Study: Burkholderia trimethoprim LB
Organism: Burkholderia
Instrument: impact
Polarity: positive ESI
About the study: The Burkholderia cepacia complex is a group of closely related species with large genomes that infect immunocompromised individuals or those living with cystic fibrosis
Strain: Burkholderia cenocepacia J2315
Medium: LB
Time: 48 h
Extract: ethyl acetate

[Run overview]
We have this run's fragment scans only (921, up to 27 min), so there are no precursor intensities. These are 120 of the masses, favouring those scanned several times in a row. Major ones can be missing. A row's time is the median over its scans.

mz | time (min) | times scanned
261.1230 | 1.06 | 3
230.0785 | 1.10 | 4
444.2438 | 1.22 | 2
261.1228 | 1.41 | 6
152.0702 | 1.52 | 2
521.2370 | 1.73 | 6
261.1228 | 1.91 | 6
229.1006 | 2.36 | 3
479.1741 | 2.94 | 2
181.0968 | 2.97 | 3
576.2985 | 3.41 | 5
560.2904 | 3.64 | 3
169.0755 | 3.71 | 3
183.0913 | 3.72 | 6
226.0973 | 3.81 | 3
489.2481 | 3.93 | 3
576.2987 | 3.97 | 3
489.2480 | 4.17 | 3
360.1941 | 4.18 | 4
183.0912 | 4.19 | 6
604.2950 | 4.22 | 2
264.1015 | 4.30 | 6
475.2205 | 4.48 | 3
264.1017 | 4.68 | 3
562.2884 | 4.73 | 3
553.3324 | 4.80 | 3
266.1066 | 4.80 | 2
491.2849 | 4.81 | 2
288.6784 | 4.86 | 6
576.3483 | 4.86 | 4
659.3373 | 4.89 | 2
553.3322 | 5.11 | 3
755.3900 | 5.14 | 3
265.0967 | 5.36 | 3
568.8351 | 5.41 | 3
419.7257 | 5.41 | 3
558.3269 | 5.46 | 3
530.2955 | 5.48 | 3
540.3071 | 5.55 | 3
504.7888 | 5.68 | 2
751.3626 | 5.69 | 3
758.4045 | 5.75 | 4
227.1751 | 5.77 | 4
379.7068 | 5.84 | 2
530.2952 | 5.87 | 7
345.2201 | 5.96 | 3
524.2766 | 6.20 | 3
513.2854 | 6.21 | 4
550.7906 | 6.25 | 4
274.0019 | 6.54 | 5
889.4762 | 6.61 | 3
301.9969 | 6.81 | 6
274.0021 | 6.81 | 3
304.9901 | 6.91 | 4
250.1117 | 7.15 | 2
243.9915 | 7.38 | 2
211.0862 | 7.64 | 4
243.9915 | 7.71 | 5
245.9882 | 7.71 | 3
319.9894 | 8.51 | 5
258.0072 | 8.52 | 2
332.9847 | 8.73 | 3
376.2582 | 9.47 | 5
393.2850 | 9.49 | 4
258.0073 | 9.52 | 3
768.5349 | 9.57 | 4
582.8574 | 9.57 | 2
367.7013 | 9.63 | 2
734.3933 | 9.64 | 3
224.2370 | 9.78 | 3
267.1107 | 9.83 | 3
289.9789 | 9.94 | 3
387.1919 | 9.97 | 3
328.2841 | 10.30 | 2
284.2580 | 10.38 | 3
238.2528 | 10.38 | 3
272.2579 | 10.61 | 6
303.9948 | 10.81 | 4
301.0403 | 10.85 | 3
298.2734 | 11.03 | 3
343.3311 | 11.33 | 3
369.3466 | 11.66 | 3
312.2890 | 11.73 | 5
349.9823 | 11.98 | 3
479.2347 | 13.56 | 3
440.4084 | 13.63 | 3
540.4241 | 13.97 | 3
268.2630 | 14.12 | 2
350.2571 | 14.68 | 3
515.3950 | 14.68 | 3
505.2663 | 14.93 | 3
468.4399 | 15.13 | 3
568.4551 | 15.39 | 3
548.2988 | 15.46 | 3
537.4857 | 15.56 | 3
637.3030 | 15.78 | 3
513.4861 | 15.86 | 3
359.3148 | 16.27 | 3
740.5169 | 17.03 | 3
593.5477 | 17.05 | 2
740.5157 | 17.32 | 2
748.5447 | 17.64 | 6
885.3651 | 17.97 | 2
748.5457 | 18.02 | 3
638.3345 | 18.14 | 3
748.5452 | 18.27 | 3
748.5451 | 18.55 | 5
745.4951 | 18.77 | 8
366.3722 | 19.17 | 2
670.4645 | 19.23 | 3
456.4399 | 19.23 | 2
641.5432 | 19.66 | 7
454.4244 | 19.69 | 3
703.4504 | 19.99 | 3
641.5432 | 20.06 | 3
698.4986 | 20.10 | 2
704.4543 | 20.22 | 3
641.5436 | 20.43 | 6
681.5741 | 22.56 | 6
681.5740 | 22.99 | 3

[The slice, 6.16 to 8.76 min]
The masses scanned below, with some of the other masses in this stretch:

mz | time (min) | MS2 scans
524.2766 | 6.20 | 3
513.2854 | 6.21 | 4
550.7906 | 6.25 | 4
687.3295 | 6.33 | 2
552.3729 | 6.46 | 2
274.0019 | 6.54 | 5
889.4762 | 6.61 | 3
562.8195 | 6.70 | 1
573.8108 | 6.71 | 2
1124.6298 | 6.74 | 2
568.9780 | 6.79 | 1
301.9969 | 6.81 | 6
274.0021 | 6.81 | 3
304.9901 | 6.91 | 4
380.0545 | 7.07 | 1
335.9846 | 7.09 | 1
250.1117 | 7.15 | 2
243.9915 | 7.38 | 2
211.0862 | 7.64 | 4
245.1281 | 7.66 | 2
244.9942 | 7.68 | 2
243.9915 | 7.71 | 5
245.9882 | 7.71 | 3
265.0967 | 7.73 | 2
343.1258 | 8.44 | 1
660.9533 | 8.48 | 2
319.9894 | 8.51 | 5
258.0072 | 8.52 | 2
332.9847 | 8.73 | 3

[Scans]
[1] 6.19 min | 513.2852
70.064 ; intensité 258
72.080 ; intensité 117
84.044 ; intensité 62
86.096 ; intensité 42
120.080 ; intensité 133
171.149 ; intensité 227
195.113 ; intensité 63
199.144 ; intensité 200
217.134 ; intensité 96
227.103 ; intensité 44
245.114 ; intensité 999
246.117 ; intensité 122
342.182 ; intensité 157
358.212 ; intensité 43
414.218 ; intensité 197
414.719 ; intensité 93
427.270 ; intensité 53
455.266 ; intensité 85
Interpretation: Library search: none. No confident formula. Low-mass fragments fit 171.149 C9H19N2O+, 120.080 C8H10N+.

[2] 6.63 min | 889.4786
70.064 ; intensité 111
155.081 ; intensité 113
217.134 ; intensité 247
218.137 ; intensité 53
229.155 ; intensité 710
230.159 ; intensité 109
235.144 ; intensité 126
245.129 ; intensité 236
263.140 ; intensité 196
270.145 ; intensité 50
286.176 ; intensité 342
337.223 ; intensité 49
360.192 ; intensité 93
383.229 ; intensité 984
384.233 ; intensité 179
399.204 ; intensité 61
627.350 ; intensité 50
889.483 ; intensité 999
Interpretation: [M+H]+ of C46H64N8O10; a weak lead is CCC(C)C(NC(=O)C1CCCN1C(=O)CNC(=O)C1CCCN1C(=O)C(Cc1ccccc1)NC(=O)C1CCCN1C(=O)C(Cc1ccc(O)cc1)NC(=O)C(N)C(C)C)C(=O)O or something close to it. Likely class: Carboxylic acids and derivatives.
Annotated peaks:
70.064: C4H8N+
155.081: C7H11N2O2+
217.134: C13H17N2O+
229.155: C11H21N2O3+
235.144: C13H19N2O2+
263.140: C17H17N3+•
337.223: C17H29N4O3+
360.192: C20H22N7+
399.204: C22H23N8+
889.483: C46H65N8O10+ (precursor)
Structure candidates for C46H64N8O10 [M+H]+, most likely first:
CCC(C)C(NC(=O)C1CCCN1C(=O)CNC(=O)C1CCCN1C(=O)C(Cc1ccccc1)NC(=O)C1CCCN1C(=O)C(Cc1ccc(O)cc1)NC(=O)C(N)C(C)C)C(=O)O: 38%
not listed: 62%

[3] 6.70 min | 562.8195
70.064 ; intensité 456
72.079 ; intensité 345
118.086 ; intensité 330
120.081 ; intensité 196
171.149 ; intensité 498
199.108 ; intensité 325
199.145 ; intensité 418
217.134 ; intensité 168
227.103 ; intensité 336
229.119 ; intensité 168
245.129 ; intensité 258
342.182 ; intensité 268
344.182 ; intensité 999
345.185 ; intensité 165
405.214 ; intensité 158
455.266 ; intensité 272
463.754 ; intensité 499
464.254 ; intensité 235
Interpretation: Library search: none. No confident formula. Low-mass fragments fit 171.149 C9H19N2O+, 120.081 C8H10N+, 118.086 C5H12NO2+.

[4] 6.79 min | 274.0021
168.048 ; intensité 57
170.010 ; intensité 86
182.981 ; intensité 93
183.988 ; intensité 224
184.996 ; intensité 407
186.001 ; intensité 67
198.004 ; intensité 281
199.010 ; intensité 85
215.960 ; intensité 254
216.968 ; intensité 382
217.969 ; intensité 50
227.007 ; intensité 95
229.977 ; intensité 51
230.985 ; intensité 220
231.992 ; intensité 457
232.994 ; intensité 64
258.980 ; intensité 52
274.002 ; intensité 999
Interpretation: Likely 7-hydroxy-5,8-bis(methylsulanyl)-4H-1,4-benzothiazin-3-one, CSc1cc(O)c(SC)c2c1NC(=O)CS2 (C10H11NO2S3, [M+H]+). Likely class: Benzothiazines.
Annotated peaks:
168.048: C8H10NOS+
170.010: C7H8NS2+
182.981: C7H5NOS2+•
183.988: C7H6NOS2+
184.996: C7H7NOS2+•
198.004: C8H8NOS2+
215.960: C7H6NOS3+
216.968: C7H7NOS3+•
227.007: C9H9NO2S2+•
229.977: C8H8NOS3+
231.992: C8H10NOS3+
274.002: C10H12NO2S3+ (precursor)
Structure candidates for C10H11NO2S3 [M+H]+, most likely first:
7-hydroxy-5,8-bis(methylsulanyl)-4H-1,4-benzothiazin-3-one, CSc1cc(O)c(SC)c2c1NC(=O)CS2: 84%
not listed: 16%

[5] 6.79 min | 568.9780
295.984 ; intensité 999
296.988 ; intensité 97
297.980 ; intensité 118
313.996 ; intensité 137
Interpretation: Appears at about the same time as scan 4, and the two masses fit one molecule, C10H11NO2S3, as [M+H]+ there and [2M+Na]+ here. Without that clue: Reads as inorganic or metal-containing ion.

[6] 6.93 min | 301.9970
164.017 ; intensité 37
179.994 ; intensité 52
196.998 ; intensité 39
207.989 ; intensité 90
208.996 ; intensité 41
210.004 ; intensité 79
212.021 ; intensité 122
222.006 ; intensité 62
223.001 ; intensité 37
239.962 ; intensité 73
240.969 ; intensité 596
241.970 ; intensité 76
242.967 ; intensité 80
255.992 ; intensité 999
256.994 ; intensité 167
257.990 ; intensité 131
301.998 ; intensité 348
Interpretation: Reads as metal adduct ion.

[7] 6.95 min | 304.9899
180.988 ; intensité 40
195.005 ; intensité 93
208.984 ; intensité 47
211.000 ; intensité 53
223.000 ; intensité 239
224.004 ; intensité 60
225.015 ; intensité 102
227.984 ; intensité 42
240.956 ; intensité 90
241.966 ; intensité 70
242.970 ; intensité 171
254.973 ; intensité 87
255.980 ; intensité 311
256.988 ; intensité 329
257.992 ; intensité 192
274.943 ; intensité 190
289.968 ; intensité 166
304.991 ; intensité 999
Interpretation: Reads as inorganic or metal-containing ion.

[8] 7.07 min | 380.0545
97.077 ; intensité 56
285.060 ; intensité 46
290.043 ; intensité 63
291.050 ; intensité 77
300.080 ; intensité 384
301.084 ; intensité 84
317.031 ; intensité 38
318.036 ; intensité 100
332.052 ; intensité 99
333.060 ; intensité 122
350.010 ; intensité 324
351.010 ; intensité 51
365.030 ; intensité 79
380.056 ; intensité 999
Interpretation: Likely iron adduct ion: FeC16H20O7+.

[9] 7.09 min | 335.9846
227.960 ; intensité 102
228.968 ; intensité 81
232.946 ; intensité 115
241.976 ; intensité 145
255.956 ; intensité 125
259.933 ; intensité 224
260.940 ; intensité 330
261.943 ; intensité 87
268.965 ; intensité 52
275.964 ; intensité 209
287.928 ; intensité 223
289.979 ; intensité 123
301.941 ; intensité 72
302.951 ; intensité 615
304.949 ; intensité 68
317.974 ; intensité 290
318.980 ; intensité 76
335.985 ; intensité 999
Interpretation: Reads as inorganic or metal-containing ion.

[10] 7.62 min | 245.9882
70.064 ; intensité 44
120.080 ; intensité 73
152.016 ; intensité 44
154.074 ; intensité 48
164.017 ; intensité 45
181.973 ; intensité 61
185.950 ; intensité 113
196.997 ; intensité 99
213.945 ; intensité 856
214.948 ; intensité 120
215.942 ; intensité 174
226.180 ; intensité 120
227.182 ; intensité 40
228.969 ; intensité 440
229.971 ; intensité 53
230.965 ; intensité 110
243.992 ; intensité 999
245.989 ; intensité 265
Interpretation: Best ion formula, uncertain: C9H10NOS3+. The selected precursor is its M+2 isotope peak.

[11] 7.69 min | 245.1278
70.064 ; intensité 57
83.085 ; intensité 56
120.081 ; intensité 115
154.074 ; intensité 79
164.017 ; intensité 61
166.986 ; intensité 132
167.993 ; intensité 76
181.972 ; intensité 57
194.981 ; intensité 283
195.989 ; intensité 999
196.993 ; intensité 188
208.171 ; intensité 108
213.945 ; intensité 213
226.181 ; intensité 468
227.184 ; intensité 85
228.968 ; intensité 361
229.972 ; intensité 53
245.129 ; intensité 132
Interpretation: Best ion formula, uncertain: C14H17N2O2+. This spectrum alone may not be enough to confirm it. Some main peaks are unassigned, so the spectrum may be mixed.

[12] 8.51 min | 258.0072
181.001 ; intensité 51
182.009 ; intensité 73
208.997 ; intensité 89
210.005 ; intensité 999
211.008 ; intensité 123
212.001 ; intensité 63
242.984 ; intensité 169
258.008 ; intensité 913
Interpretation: Best ion formula, uncertain: C10H12NOS3+.
Annotated peaks:
182.009: C8H8NS2+
210.005: C9H8NOS2+
242.984: C9H9NOS3+•
258.008: C10H12NOS3+ (precursor)
Structure candidates for C10H11NOS3 [M+H]+, most likely first:
CSc1cc(O)c(SC)c2sc(C)nc12 (in silico): 13%
not listed: 87%

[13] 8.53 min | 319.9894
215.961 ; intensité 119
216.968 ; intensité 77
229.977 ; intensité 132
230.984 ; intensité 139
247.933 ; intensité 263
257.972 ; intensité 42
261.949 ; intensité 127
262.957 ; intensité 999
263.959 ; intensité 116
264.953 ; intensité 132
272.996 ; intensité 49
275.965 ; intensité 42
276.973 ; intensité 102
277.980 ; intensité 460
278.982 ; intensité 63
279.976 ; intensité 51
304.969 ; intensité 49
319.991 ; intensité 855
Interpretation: Reads as inorganic or metal-containing ion.

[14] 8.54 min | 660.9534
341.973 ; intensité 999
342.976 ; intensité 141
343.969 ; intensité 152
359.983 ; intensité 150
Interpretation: Reads as inorganic or metal-containing ion.

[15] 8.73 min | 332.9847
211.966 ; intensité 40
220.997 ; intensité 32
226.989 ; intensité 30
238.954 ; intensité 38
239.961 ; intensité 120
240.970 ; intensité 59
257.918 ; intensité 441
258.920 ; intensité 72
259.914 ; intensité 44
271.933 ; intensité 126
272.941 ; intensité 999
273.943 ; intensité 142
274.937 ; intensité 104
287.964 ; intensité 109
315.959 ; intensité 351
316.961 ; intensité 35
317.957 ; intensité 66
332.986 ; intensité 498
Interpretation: Reads as inorganic or metal-containing ion.

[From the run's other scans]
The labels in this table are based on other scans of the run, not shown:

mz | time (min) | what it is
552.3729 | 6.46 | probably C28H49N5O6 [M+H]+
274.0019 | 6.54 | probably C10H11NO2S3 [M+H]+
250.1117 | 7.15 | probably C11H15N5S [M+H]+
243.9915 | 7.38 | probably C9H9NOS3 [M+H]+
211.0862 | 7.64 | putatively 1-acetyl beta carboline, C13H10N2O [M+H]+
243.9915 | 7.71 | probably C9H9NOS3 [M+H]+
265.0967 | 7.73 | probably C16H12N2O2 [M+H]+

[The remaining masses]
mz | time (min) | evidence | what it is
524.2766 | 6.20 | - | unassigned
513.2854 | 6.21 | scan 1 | unassigned
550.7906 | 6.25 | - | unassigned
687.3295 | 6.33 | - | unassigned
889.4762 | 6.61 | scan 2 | tentatively CCC(C)C(NC(=O)C1CCCN1C(=O)CNC(=O)C1CCCN1C(=O)C(Cc1ccccc1)NC(=O)C1CCCN1C(=O)C(Cc1ccc(O)cc1)NC(=O)C(N)C(C)C)C(=O)O or an isomer, C46H64N8O10 [M+H]+
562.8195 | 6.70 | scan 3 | unassigned
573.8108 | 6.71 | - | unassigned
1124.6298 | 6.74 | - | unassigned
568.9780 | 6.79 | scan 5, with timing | probably [2M+Na]+ of the molecule that gives 274.0021 (C10H11NO2S3)
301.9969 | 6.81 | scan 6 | probably a metal adduct ion
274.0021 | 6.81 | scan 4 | likely 7-hydroxy-5,8-bis(methylsulanyl)-4H-1,4-benzothiazin-3-one, C10H11NO2S3 [M+H]+
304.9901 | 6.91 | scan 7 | probably an inorganic or metal-containing ion
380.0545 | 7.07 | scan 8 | probably an iron adduct ion
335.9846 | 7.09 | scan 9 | probably an inorganic or metal-containing ion
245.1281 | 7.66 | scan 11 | tentatively C14H17N2O2+ (the spectrum may be mixed)
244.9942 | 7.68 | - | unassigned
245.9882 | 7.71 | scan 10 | perhaps an isotope peak of C9H10NOS3+
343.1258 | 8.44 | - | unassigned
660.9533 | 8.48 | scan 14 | probably an inorganic or metal-containing ion
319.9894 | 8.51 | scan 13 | probably an inorganic or metal-containing ion
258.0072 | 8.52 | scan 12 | tentatively C10H12NOS3+
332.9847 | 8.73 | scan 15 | probably an inorganic or metal-containing ion

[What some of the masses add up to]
- At 6.81 min, 2 masses probably come from one molecule, likely 7-hydroxy-5,8-bis(methylsulanyl)-4H-1,4-benzothiazin-3-one (C10H11NO2S3): 274.0021 [M+H]+ and 568.9780 [2M+Na]+.